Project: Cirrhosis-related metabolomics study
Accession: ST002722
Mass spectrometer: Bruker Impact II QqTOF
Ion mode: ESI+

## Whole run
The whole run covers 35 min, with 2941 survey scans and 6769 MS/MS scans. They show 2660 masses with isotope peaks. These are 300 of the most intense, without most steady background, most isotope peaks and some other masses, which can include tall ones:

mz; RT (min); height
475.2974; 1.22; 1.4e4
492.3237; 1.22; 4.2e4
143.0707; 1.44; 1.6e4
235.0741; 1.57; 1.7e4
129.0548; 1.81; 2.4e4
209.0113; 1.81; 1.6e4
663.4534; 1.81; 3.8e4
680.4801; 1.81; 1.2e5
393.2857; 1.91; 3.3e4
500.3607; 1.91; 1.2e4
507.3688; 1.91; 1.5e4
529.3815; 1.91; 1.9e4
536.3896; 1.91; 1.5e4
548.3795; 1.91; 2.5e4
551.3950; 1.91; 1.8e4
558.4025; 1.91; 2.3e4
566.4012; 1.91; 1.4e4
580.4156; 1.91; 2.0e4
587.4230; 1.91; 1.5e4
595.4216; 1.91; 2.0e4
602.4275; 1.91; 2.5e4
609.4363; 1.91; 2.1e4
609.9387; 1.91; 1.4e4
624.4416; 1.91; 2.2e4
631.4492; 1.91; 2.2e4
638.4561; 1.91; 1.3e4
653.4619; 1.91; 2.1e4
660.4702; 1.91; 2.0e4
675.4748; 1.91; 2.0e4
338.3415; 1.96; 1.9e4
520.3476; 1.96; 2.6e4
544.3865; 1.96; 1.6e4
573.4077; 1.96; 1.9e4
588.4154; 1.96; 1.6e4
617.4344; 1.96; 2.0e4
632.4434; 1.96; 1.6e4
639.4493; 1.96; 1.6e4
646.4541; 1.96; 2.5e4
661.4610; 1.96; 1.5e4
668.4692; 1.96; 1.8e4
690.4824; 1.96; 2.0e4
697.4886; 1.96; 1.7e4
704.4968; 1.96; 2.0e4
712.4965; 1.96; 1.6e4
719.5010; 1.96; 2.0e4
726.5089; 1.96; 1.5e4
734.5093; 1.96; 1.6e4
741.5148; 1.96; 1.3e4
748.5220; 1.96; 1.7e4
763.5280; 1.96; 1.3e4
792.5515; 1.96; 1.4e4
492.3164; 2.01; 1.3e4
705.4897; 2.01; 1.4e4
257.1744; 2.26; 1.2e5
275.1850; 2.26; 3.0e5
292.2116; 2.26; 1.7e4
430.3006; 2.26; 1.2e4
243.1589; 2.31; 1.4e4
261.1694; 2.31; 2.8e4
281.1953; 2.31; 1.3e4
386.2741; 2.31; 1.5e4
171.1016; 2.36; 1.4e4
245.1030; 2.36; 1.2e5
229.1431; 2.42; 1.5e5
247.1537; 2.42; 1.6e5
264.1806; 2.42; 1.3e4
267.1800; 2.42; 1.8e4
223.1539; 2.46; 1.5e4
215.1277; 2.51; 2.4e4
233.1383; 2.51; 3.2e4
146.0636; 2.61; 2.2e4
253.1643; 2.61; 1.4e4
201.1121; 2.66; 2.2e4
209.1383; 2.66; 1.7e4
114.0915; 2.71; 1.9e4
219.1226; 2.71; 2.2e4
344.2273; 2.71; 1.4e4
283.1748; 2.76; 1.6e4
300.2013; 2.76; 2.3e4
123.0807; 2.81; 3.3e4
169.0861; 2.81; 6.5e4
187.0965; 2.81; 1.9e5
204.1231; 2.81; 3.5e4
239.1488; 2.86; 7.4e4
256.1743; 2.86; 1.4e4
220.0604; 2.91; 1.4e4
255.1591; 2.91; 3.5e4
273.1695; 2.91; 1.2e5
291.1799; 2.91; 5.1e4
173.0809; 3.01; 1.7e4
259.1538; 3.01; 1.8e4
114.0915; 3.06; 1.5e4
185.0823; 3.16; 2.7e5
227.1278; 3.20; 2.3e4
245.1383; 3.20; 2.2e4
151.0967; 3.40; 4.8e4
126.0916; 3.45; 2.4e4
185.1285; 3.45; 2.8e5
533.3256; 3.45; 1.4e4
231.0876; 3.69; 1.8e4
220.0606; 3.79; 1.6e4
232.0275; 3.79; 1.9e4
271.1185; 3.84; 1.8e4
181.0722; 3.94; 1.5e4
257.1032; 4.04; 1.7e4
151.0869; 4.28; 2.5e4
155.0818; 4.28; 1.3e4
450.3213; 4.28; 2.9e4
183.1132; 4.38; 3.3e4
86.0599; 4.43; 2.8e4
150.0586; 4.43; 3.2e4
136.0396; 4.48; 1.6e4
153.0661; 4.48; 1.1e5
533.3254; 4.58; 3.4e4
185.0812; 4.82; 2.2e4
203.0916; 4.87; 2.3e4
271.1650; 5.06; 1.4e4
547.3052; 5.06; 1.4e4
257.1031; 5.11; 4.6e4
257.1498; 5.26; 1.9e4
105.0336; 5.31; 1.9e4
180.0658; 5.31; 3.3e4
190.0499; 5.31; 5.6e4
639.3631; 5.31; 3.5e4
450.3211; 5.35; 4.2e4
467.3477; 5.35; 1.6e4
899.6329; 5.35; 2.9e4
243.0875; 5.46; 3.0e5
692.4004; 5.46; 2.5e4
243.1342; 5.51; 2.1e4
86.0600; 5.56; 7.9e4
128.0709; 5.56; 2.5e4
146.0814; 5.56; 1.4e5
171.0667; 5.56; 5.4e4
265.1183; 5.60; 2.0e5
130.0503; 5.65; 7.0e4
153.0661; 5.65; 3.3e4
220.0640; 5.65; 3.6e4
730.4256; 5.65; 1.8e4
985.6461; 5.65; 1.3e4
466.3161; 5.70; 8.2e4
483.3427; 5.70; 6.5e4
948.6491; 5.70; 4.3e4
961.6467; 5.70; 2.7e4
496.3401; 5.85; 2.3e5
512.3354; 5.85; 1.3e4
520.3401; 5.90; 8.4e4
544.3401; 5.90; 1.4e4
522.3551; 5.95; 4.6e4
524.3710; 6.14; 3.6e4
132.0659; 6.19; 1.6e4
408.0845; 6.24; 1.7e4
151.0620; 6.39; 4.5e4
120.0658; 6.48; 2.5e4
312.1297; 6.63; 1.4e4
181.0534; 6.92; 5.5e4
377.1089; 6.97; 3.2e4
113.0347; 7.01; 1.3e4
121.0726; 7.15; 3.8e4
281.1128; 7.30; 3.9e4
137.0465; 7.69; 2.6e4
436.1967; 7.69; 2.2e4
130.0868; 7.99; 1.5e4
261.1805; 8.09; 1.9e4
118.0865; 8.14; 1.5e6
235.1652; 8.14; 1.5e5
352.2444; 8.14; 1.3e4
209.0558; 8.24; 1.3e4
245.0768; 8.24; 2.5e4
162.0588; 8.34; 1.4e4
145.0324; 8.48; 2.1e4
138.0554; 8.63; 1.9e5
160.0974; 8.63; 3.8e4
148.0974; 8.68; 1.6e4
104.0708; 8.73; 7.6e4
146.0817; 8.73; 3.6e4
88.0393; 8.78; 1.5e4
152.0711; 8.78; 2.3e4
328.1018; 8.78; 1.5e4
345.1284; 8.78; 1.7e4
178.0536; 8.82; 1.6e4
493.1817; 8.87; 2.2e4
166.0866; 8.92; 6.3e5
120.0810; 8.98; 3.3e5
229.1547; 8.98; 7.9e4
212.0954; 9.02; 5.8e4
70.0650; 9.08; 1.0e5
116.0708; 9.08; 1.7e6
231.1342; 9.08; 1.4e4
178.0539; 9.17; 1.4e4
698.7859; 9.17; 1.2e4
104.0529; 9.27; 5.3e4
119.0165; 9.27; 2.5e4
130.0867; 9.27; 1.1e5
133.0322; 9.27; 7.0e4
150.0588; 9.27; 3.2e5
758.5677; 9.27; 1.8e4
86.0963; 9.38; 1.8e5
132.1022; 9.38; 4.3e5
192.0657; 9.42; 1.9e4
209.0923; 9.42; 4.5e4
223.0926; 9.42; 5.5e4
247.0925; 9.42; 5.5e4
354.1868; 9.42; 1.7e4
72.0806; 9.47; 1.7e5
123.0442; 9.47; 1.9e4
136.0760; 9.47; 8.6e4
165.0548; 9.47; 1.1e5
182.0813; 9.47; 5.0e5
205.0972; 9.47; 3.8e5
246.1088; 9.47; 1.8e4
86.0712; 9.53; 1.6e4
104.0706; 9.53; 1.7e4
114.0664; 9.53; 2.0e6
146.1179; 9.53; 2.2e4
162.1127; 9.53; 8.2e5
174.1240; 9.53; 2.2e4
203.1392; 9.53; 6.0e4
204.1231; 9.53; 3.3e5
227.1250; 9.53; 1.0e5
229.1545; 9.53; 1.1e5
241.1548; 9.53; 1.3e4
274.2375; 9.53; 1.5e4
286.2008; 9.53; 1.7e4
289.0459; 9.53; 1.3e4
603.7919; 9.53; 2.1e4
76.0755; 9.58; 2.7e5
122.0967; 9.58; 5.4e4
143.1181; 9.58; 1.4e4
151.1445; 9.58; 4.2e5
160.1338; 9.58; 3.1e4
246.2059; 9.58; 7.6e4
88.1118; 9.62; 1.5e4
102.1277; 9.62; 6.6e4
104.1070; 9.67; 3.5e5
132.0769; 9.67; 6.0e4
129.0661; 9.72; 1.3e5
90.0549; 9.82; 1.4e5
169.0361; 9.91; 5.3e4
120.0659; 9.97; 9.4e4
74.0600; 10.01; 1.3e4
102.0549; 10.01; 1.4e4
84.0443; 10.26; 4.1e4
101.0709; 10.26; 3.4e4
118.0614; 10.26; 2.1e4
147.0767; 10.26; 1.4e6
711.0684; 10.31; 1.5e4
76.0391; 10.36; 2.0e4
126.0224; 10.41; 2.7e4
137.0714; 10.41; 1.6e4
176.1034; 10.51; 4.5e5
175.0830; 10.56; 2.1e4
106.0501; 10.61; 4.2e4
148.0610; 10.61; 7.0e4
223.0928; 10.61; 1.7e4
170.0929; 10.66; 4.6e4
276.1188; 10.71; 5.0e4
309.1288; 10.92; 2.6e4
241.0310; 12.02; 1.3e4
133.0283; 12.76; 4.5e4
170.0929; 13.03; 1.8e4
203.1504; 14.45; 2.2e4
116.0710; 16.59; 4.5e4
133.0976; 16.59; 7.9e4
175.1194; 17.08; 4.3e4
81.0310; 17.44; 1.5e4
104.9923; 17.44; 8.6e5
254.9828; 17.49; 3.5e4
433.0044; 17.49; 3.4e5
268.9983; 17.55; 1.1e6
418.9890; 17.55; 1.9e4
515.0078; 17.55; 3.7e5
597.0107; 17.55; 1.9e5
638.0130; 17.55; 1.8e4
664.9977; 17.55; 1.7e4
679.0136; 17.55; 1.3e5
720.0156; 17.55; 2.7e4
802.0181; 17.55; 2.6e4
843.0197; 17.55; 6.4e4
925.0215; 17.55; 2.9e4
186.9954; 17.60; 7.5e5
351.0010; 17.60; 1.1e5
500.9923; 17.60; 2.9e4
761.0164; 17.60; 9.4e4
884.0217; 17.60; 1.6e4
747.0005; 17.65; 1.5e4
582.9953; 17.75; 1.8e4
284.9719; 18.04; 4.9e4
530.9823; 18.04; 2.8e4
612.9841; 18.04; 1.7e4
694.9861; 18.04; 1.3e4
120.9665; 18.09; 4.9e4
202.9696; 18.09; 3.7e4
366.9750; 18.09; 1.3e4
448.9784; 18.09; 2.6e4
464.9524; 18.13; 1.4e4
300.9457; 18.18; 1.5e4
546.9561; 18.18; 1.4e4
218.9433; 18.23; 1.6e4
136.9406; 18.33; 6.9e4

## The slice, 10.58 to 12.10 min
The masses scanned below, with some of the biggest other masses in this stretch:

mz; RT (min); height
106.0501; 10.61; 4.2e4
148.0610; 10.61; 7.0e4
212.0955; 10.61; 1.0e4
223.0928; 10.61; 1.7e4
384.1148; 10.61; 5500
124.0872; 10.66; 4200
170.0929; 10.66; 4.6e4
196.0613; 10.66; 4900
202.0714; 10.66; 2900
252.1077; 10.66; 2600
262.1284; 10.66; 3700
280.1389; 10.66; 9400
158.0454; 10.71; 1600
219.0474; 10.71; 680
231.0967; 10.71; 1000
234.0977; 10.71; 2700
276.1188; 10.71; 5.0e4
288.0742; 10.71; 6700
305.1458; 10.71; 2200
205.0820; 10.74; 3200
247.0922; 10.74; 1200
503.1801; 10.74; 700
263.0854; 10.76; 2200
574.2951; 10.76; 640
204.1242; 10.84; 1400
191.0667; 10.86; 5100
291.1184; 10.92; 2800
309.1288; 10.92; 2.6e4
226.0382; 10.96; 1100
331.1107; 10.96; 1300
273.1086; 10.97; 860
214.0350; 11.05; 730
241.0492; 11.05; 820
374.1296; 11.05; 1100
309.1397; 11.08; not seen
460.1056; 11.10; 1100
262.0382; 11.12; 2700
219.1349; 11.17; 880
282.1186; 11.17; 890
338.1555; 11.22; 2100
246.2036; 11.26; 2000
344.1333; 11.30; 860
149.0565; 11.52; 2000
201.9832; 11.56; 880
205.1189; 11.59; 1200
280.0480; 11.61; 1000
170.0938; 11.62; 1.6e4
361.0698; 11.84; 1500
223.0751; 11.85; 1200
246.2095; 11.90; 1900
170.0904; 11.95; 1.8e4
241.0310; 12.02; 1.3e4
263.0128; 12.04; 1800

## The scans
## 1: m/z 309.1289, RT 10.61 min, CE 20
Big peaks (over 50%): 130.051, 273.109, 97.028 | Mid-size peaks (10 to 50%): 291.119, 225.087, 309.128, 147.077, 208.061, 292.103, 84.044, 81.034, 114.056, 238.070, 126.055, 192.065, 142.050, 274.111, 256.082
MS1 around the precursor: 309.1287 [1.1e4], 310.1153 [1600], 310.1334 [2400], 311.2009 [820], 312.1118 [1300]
Fragments: 273.109 C11H17N2O6+, 130.051 C5H8NO3+, 97.028 C5H5O2+. Ion C11H21N2O8+, likely [M+H]+ of C11H20N2O8; structure open.
Possible structures for C11H20N2O8 [M+H]+ (probability):
- NC(=O)CCC(NCC(=O)C(O)C(O)C(O)CO)C(=O)O 45%
- NC(=O)CCC(NC(C=O)C(O)C(O)C(O)CO)C(=O)O (in silico) 3%
- other 52%

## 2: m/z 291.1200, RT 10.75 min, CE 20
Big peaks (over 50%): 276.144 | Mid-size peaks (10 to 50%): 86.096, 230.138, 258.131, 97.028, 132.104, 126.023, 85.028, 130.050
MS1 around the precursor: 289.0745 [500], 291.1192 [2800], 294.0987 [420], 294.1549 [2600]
Elutes with scan 1, whose fragments include this mass, so it may be a piece formed before the scan. Without that clue: Best ion formula, uncertain: C11H19N2O7+. This ion alone may not settle the call. Much of the strong signal is not assigned to this ion.

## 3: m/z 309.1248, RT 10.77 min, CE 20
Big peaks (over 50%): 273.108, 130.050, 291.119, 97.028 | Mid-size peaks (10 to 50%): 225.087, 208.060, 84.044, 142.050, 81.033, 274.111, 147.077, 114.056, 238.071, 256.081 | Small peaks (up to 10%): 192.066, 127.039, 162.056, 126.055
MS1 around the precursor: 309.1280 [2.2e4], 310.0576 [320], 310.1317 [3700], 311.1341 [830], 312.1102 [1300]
Ion C11H21N2O8+, likely [M+H]+ of C11H20N2O8; structure open.

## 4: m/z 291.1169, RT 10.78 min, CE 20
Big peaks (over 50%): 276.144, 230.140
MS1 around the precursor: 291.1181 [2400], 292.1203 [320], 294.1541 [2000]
Comes out with scan 1, whose fragments include this mass, so it may be a piece broken off in the ion source. Going by this scan only: Best ion formula, uncertain: C11H19N2O7+. This ion alone may not settle the call. Much of the strong signal is not assigned to this ion.

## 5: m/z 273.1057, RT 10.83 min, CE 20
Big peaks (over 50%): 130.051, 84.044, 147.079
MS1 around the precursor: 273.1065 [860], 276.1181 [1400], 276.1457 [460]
This mass peaks at the same time as that of scan 1, and the two masses fit one molecule, C11H20N2O8, as [M+H]+ there and [M+H-2H2O]+ here. The ion is then C11H17N2O6+.

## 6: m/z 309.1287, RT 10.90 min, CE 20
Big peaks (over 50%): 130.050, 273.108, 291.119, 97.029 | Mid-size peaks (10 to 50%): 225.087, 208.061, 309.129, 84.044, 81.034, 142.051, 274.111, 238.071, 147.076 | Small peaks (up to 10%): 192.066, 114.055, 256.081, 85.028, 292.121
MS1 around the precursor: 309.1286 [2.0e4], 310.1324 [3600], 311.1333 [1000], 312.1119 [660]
Ion C11H21N2O8+, likely [M+H]+ of C11H20N2O8; structure open.
Possible structures for C11H20N2O8 [M+H]+ (probability):
- NC(=O)CCC(NCC(=O)C(O)C(O)C(O)CO)C(=O)O 45%
- NC(=O)CCC(NC(C=O)C(O)C(O)C(O)CO)C(=O)O (in silico) 3%
- other 52%

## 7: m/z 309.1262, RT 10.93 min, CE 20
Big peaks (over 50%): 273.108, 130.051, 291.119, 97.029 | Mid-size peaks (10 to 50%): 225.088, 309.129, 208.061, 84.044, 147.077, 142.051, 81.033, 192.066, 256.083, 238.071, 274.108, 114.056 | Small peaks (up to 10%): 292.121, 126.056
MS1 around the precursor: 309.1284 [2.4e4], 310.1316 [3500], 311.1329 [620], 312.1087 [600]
Fragments: 291.119 C11H19N2O7+, 273.108 C11H17N2O6+, 130.051 C5H8NO3+. Ion C11H21N2O8+, likely [M+H]+ of C11H20N2O8; structure open. Likely class: Carboxylic acids and derivatives.
Possible structures for C11H20N2O8 [M+H]+ (probability):
- NC(=O)CCC(NCC(=O)C(O)C(O)C(O)CO)C(=O)O 45%
- NC(=O)CCC(NC(C=O)C(O)C(O)C(O)CO)C(=O)O (in silico) 3%
- other 52%

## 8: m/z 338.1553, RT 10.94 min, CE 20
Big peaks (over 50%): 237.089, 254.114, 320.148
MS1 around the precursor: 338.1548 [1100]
Ion C12H24N3O8+, likely [M+H]+ of C12H23N3O8; structure open. A better scan would help confirm this.
Possible structures for C12H23N3O8 [M+H]+ (probability):
- NC(=O)NCCCC(NCC(=O)C(O)C(O)C(O)CO)C(=O)O (in silico) 11%
- NC(=O)NCCCC(NCC1(O)OC(CO)C(O)C1O)C(=O)O (in silico) 3%
- other 86%

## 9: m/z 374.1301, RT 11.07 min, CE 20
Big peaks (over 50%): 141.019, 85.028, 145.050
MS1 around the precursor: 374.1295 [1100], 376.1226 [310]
Peaks explained: 145.050 C6H9O4+, 141.019 C6H5O4+, 85.028 C4H5O2+. Best ion formula, uncertain: C12H24NO12+.
Possible structures for C12H20O12 [M+NH4]+ (probability):
- O=C(O)C1OC(OC2(CO)OC(CO)C(O)C2O)C(O)C(O)C1O 23%
- GlcAbeta1-6Galbeta, O=C(O)C1OC(OCC2OC(O)C(O)C(O)C2O)C(O)C(O)C1O 4%
- Glca-gal, O=C(O)C1OC(OC2C(O)C(O)OC(CO)C2O)C(O)C(O)C1O 4%
- O=C(O)C1(OC2OC(CO)C(O)C(O)C2O)OC(CO)C(O)C1O 3%
- other 66%

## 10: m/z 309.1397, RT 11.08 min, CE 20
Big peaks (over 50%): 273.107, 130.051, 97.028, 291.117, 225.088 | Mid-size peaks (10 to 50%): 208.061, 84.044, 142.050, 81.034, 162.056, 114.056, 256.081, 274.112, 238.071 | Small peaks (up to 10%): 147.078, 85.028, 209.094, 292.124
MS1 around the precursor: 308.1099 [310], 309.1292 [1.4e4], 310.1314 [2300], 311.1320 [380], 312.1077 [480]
By mass alone: 114.056 C5H8NO2+.

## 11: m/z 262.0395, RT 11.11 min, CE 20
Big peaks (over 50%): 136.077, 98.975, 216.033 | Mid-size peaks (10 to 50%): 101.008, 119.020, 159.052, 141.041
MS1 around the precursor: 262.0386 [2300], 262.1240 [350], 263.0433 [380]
Losses from the precursor: CH2O2 to 216.033. Fragments: 216.033 C8H10NO4S+, 136.077 C8H10NO+, 98.975 H3O4S+. Tentatively tyrosine O-sulfate, NC(Cc1ccc(OS(=O)(=O)O)cc1)C(=O)O (C9H11NO6S, [M+H]+).
Possible structures for C9H11NO6S [M+H]+ (probability):
- tyrosine O-sulfate, NC(Cc1ccc(OS(=O)(=O)O)cc1)C(=O)O 63%
- other 37%

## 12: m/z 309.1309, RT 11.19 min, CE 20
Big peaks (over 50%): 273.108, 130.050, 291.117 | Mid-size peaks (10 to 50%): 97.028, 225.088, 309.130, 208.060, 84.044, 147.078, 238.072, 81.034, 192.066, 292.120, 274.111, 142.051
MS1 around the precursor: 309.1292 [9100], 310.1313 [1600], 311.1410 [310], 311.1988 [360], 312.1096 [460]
Ion C11H21N2O8+, likely [M+H]+ of C11H20N2O8; structure open.
Possible structures for C11H20N2O8 [M+H]+ (probability):
- NC(=O)CCC(NCC(=O)C(O)C(O)C(O)CO)C(=O)O 45%
- NC(=O)CCC(NC(C=O)C(O)C(O)C(O)CO)C(=O)O (in silico) 3%
- other 52%

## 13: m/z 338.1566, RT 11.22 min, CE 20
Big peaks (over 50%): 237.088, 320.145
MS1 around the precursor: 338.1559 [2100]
Losses from the precursor: H2O to 320.145. Ion C12H24N3O8+, likely [M+H]+ of C12H23N3O8; structure open. A better scan would help confirm this.
Possible structures for C12H23N3O8 [M+H]+ (probability):
- NC(=O)NCCCC(NCC(=O)C(O)C(O)C(O)CO)C(=O)O (in silico) 11%
- NC(=O)NCCCC(NCC1(O)OC(CO)C(O)C1O)C(=O)O (in silico) 3%
- other 86%

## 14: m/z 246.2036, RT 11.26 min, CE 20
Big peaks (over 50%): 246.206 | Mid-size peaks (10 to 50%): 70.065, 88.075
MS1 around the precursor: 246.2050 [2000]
Ion C13H28NO3+, likely [M+H]+ of C13H27NO3; structure open. A better scan would help confirm this.
Possible structures (probability):
- N-(1,3-dihydroxybutan-2-yl)nonanamide, CCCCCCCCC(=O)NC(CO)C(C)O as [M+H]+ 8%
- Tridecanoic acid, 13-oxo-, O=CCCCCCCCCCCCC(=O)O as [M+NH4]+ 3%
- other 89%

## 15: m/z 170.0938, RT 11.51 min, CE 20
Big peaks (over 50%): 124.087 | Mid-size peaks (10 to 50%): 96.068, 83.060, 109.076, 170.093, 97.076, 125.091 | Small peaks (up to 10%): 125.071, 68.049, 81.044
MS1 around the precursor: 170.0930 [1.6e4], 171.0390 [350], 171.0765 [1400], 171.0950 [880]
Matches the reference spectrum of 1-Methyl-L-histidine. Formula C7H11N3O2, ion [M+H]+, structure Cn1cnc(CC(N)C(=O)O)c1. The isomer 3-methylhistidine (Cn1cncc1CC(N)C(=O)O) fits about as well.

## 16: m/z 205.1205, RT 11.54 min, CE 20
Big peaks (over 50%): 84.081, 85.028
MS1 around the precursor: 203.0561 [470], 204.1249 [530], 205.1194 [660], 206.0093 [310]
Tentatively CML - carboxymethyl lysine, NC(CCCCNCC(=O)O)C(=O)O (C8H16N2O4, [M+H]+). A better scan would help confirm this.
Possible structures for C8H16N2O4 [M+H]+ (probability):
- CML - carboxymethyl lysine, NC(CCCCNCC(=O)O)C(=O)O 61%
- N-(1-Carboxymethyl)-lysine, NCCCCC(NCC(=O)O)C(=O)O 4%
- other 35%

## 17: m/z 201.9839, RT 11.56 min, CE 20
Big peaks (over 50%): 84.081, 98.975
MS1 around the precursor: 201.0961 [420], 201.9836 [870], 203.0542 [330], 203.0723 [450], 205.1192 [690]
Best ion formula, uncertain: C3H8NO5S2+. A better scan would help confirm this. Much of the strong signal is not assigned to this ion.

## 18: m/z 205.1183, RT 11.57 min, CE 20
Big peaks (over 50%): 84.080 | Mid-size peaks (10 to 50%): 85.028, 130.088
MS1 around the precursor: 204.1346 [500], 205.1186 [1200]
Assigned ions: 130.088 C6H12NO2+, 85.028 C4H5O2+, 84.080 C5H10N+. Tentatively CML - carboxymethyl lysine, NC(CCCCNCC(=O)O)C(=O)O (C8H16N2O4, [M+H]+).
Possible structures for C8H16N2O4 [M+H]+ (probability):
- CML - carboxymethyl lysine, NC(CCCCNCC(=O)O)C(=O)O 66%
- N-(1-Carboxymethyl)-lysine, NCCCCC(NCC(=O)O)C(=O)O 4%
- other 30%

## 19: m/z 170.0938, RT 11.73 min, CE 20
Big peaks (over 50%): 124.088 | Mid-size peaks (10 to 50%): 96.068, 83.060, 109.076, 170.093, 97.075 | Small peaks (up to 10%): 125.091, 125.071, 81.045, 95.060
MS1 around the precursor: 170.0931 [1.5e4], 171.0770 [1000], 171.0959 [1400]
The precursor loses CH2O2 (formic acid (or H2O + CO)) to 124.088. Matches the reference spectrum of 1-Methyl-L-histidine. Formula C7H11N3O2, ion [M+H]+, structure Cn1cnc(CC(N)C(=O)O)c1. The spectrum does not separate it from alpha-Methylhistidine (CC(N)(Cc1c[nH]cn1)C(=O)O).

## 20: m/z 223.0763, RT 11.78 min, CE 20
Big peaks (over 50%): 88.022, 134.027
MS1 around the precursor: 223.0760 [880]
Assigned ions: 134.027 C4H8NO2S+, 88.022 C3H6NS+. [M+H]+ of C7H14N2O4S, probably Cystathionine, NC(CCSCC(N)C(=O)O)C(=O)O.
Possible structures for C7H14N2O4S [M+H]+ (probability):
- Cystathionine, NC(CCSCC(N)C(=O)O)C(=O)O 90%
- other 10%

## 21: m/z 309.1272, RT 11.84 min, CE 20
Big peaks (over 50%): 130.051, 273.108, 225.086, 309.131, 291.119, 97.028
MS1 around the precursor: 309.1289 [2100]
Peaks explained: 273.108 C11H17N2O6+, 225.086 C10H13N2O4+, 130.051 C5H8NO3+. Ion C11H21N2O8+, likely [M+H]+ of C11H20N2O8; structure open.
Possible structures for C11H20N2O8 [M+H]+ (probability):
- NC(=O)CCC(N)C(=O)OC(C=O)C(O)C(O)C(O)CO 6%
- NC(CCC(=O)NC(C=O)C(O)C(O)C(O)CO)C(=O)O 4%
- other 90%

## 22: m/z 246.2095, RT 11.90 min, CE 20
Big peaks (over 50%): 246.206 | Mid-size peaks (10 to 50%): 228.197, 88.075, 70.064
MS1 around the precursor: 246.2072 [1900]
Assigned ions: 228.197 C13H26NO2+, 88.075 C4H10NO+, 70.064 C4H8N+. Ion C13H28NO3+, likely [M+H]+ of C13H27NO3; structure open.

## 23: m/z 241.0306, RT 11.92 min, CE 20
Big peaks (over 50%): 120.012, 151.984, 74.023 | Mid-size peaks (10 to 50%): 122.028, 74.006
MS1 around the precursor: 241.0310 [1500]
Peaks explained: 151.984 C3H6NO2S2+, 120.012 C3H6NO2S+, 74.023 C2H4NO2+. Putatively Cystine (C6H12N2O4S2, [M+H]+): OC(=O)C(N)CSSCC(N)C(=O)O

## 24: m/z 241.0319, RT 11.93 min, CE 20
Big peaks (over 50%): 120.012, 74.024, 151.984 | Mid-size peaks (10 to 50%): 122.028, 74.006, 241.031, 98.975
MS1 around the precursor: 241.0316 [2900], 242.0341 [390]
Peaks explained: 151.984 C3H6NO2S2+, 120.012 C3H6NO2S+, 74.024 C2H4NO2+. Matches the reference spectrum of Cystine. Formula C6H12N2O4S2, ion [M+H]+, structure C(SSCC(N)C(=O)O)C(N)C(=O)O.

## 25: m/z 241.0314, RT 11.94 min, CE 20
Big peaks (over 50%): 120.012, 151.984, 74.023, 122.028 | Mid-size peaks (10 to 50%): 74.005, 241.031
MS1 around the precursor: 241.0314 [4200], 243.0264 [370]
Peaks explained: 151.984 C3H6NO2S2+, 122.028 C3H8NO2S+, 120.012 C3H6NO2S+, 74.023 C2H4NO2+, 74.005 C2H4NS+. [M+H]+ of Cystine (C6H12N2O4S2); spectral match. O=C(O)C(N)CSSCC(N)C(=O)O

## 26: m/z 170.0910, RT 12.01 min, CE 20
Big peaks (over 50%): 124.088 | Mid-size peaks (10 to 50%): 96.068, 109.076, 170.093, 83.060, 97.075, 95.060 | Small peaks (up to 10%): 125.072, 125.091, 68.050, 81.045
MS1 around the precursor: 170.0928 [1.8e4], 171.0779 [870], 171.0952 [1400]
Losses from the precursor: C2H5NO2 to 95.060. Assigned ions: 124.088 C6H10N3+, 109.076 C6H9N2+, 97.075 C5H9N2+, 83.060 C4H7N2+. Tentatively 3-methylhistidine, Cn1cncc1CC(N)C(=O)O (C7H11N3O2, [M+H]+). Likely class: Carboxylic acids and derivatives.
Possible structures for C7H11N3O2 [M+H]+ (probability):
- 3-methylhistidine, Cn1cncc1CC(N)C(=O)O 59%
- 1-Methyl-L-histidine, Cn1cnc(CC(N)C(=O)O)c1 19%
- other 22%

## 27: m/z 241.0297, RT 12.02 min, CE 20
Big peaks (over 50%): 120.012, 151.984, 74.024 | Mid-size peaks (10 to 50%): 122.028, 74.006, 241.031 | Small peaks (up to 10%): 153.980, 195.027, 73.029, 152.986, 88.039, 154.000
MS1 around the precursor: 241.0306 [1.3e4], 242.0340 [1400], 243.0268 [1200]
Peaks explained: 151.984 C3H6NO2S2+, 122.028 C3H8NO2S+, 120.012 C3H6NO2S+, 74.024 C2H4NO2+. Cystine, C6H12N2O4S2, [M+H]+, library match (level 2). SMILES S(CC(N)C(=O)O)SCC(N)C(=O)O

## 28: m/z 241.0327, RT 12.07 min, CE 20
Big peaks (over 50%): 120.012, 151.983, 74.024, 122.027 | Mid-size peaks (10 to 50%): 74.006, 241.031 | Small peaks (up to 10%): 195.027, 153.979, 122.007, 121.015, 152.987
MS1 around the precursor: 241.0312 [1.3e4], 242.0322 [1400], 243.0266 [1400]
Assigned product ions: 151.983 C3H6NO2S2+, 122.027 C3H8NO2S+, 120.012 C3H6NO2S+, 74.024 C2H4NO2+, 74.006 C2H4NS+. [M+H]+ of Cystine (C6H12N2O4S2); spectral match. NC(CSSCC(N)C(=O)O)C(=O)O

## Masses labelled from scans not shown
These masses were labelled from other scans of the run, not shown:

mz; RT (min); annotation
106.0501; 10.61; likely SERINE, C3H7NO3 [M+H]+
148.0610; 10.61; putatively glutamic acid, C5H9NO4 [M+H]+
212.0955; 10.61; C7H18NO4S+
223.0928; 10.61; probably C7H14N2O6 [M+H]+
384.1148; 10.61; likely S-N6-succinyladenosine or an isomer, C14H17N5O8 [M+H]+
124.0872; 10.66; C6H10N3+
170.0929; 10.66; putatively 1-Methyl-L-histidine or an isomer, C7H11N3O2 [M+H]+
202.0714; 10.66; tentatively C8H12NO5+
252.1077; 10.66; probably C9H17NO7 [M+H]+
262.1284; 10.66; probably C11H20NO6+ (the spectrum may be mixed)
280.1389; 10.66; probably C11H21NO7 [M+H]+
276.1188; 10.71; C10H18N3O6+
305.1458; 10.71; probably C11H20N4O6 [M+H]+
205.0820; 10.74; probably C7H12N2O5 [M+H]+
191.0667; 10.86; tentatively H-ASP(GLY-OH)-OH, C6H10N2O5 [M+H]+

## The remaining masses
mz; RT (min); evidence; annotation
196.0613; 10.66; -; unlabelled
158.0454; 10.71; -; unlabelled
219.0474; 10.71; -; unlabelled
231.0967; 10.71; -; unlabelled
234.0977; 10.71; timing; probably [M+H-H2O]+ of the molecule that gives 252.1077 (C9H17NO7)
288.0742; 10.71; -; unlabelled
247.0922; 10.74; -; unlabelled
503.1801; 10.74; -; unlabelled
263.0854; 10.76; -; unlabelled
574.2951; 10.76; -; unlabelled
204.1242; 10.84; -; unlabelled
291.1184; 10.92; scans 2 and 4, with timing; C11H19N2O7+, probably an in-source fragment of the molecule that gives 309.1288 (C11H20N2O8)
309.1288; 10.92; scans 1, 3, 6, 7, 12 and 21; probably C11H20N2O8 [M+H]+
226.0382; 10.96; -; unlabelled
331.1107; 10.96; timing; probably [M+Na]+ of the molecule that gives 309.1288 (C11H20N2O8)
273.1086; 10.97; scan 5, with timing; probably [M+H-2H2O]+ of the molecule that gives 309.1288 (C11H20N2O8)
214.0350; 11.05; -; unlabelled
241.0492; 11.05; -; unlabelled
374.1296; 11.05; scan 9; tentatively C12H24NO12+
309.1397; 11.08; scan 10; unlabelled
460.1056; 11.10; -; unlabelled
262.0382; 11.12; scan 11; tentatively tyrosine O-sulfate, C9H11NO6S [M+H]+
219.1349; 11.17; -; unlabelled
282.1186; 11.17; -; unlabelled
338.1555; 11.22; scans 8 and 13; probably C12H23N3O8 [M+H]+
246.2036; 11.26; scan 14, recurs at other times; probably C13H27NO3 [M+H]+ (perhaps background, or a peak's tail)
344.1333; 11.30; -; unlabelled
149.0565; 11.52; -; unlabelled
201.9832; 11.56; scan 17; tentatively C3H8NO5S2+ (the spectrum may be mixed)
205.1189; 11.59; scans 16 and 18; tentatively CML - carboxymethyl lysine, C8H16N2O4 [M+H]+
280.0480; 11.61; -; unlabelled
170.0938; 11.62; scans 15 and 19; putatively 1-Methyl-L-histidine or an isomer, C7H11N3O2 [M+H]+
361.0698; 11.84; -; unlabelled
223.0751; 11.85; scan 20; likely Cystathionine, C7H14N2O4S [M+H]+
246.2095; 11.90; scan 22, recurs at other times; probably C13H27NO3 [M+H]+ (perhaps background, or a peak's tail)
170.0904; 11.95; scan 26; tentatively 3-methylhistidine, C7H11N3O2 [M+H]+
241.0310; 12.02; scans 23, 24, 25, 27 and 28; putatively Cystine, C6H12N2O4S2 [M+H]+
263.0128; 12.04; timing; probably [M+Na]+ of the molecule that gives 241.0310 (putatively Cystine)

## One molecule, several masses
- At 10.66 min, 2 masses probably come from one molecule, C9H17NO7: 252.1077 [M+H]+ and 234.0977 [M+H-H2O]+.
- At 10.92 min, 4 masses probably come from one molecule, C11H20N2O8: 309.1288 [M+H]+, 331.1107 [M+Na]+, 273.1086 [M+H-2H2O]+ and 291.1184 fragment.
- At 12.02 min, 2 masses probably come from one molecule, putatively Cystine (C6H12N2O4S2): 241.0310 [M+H]+ and 263.0128 [M+Na]+.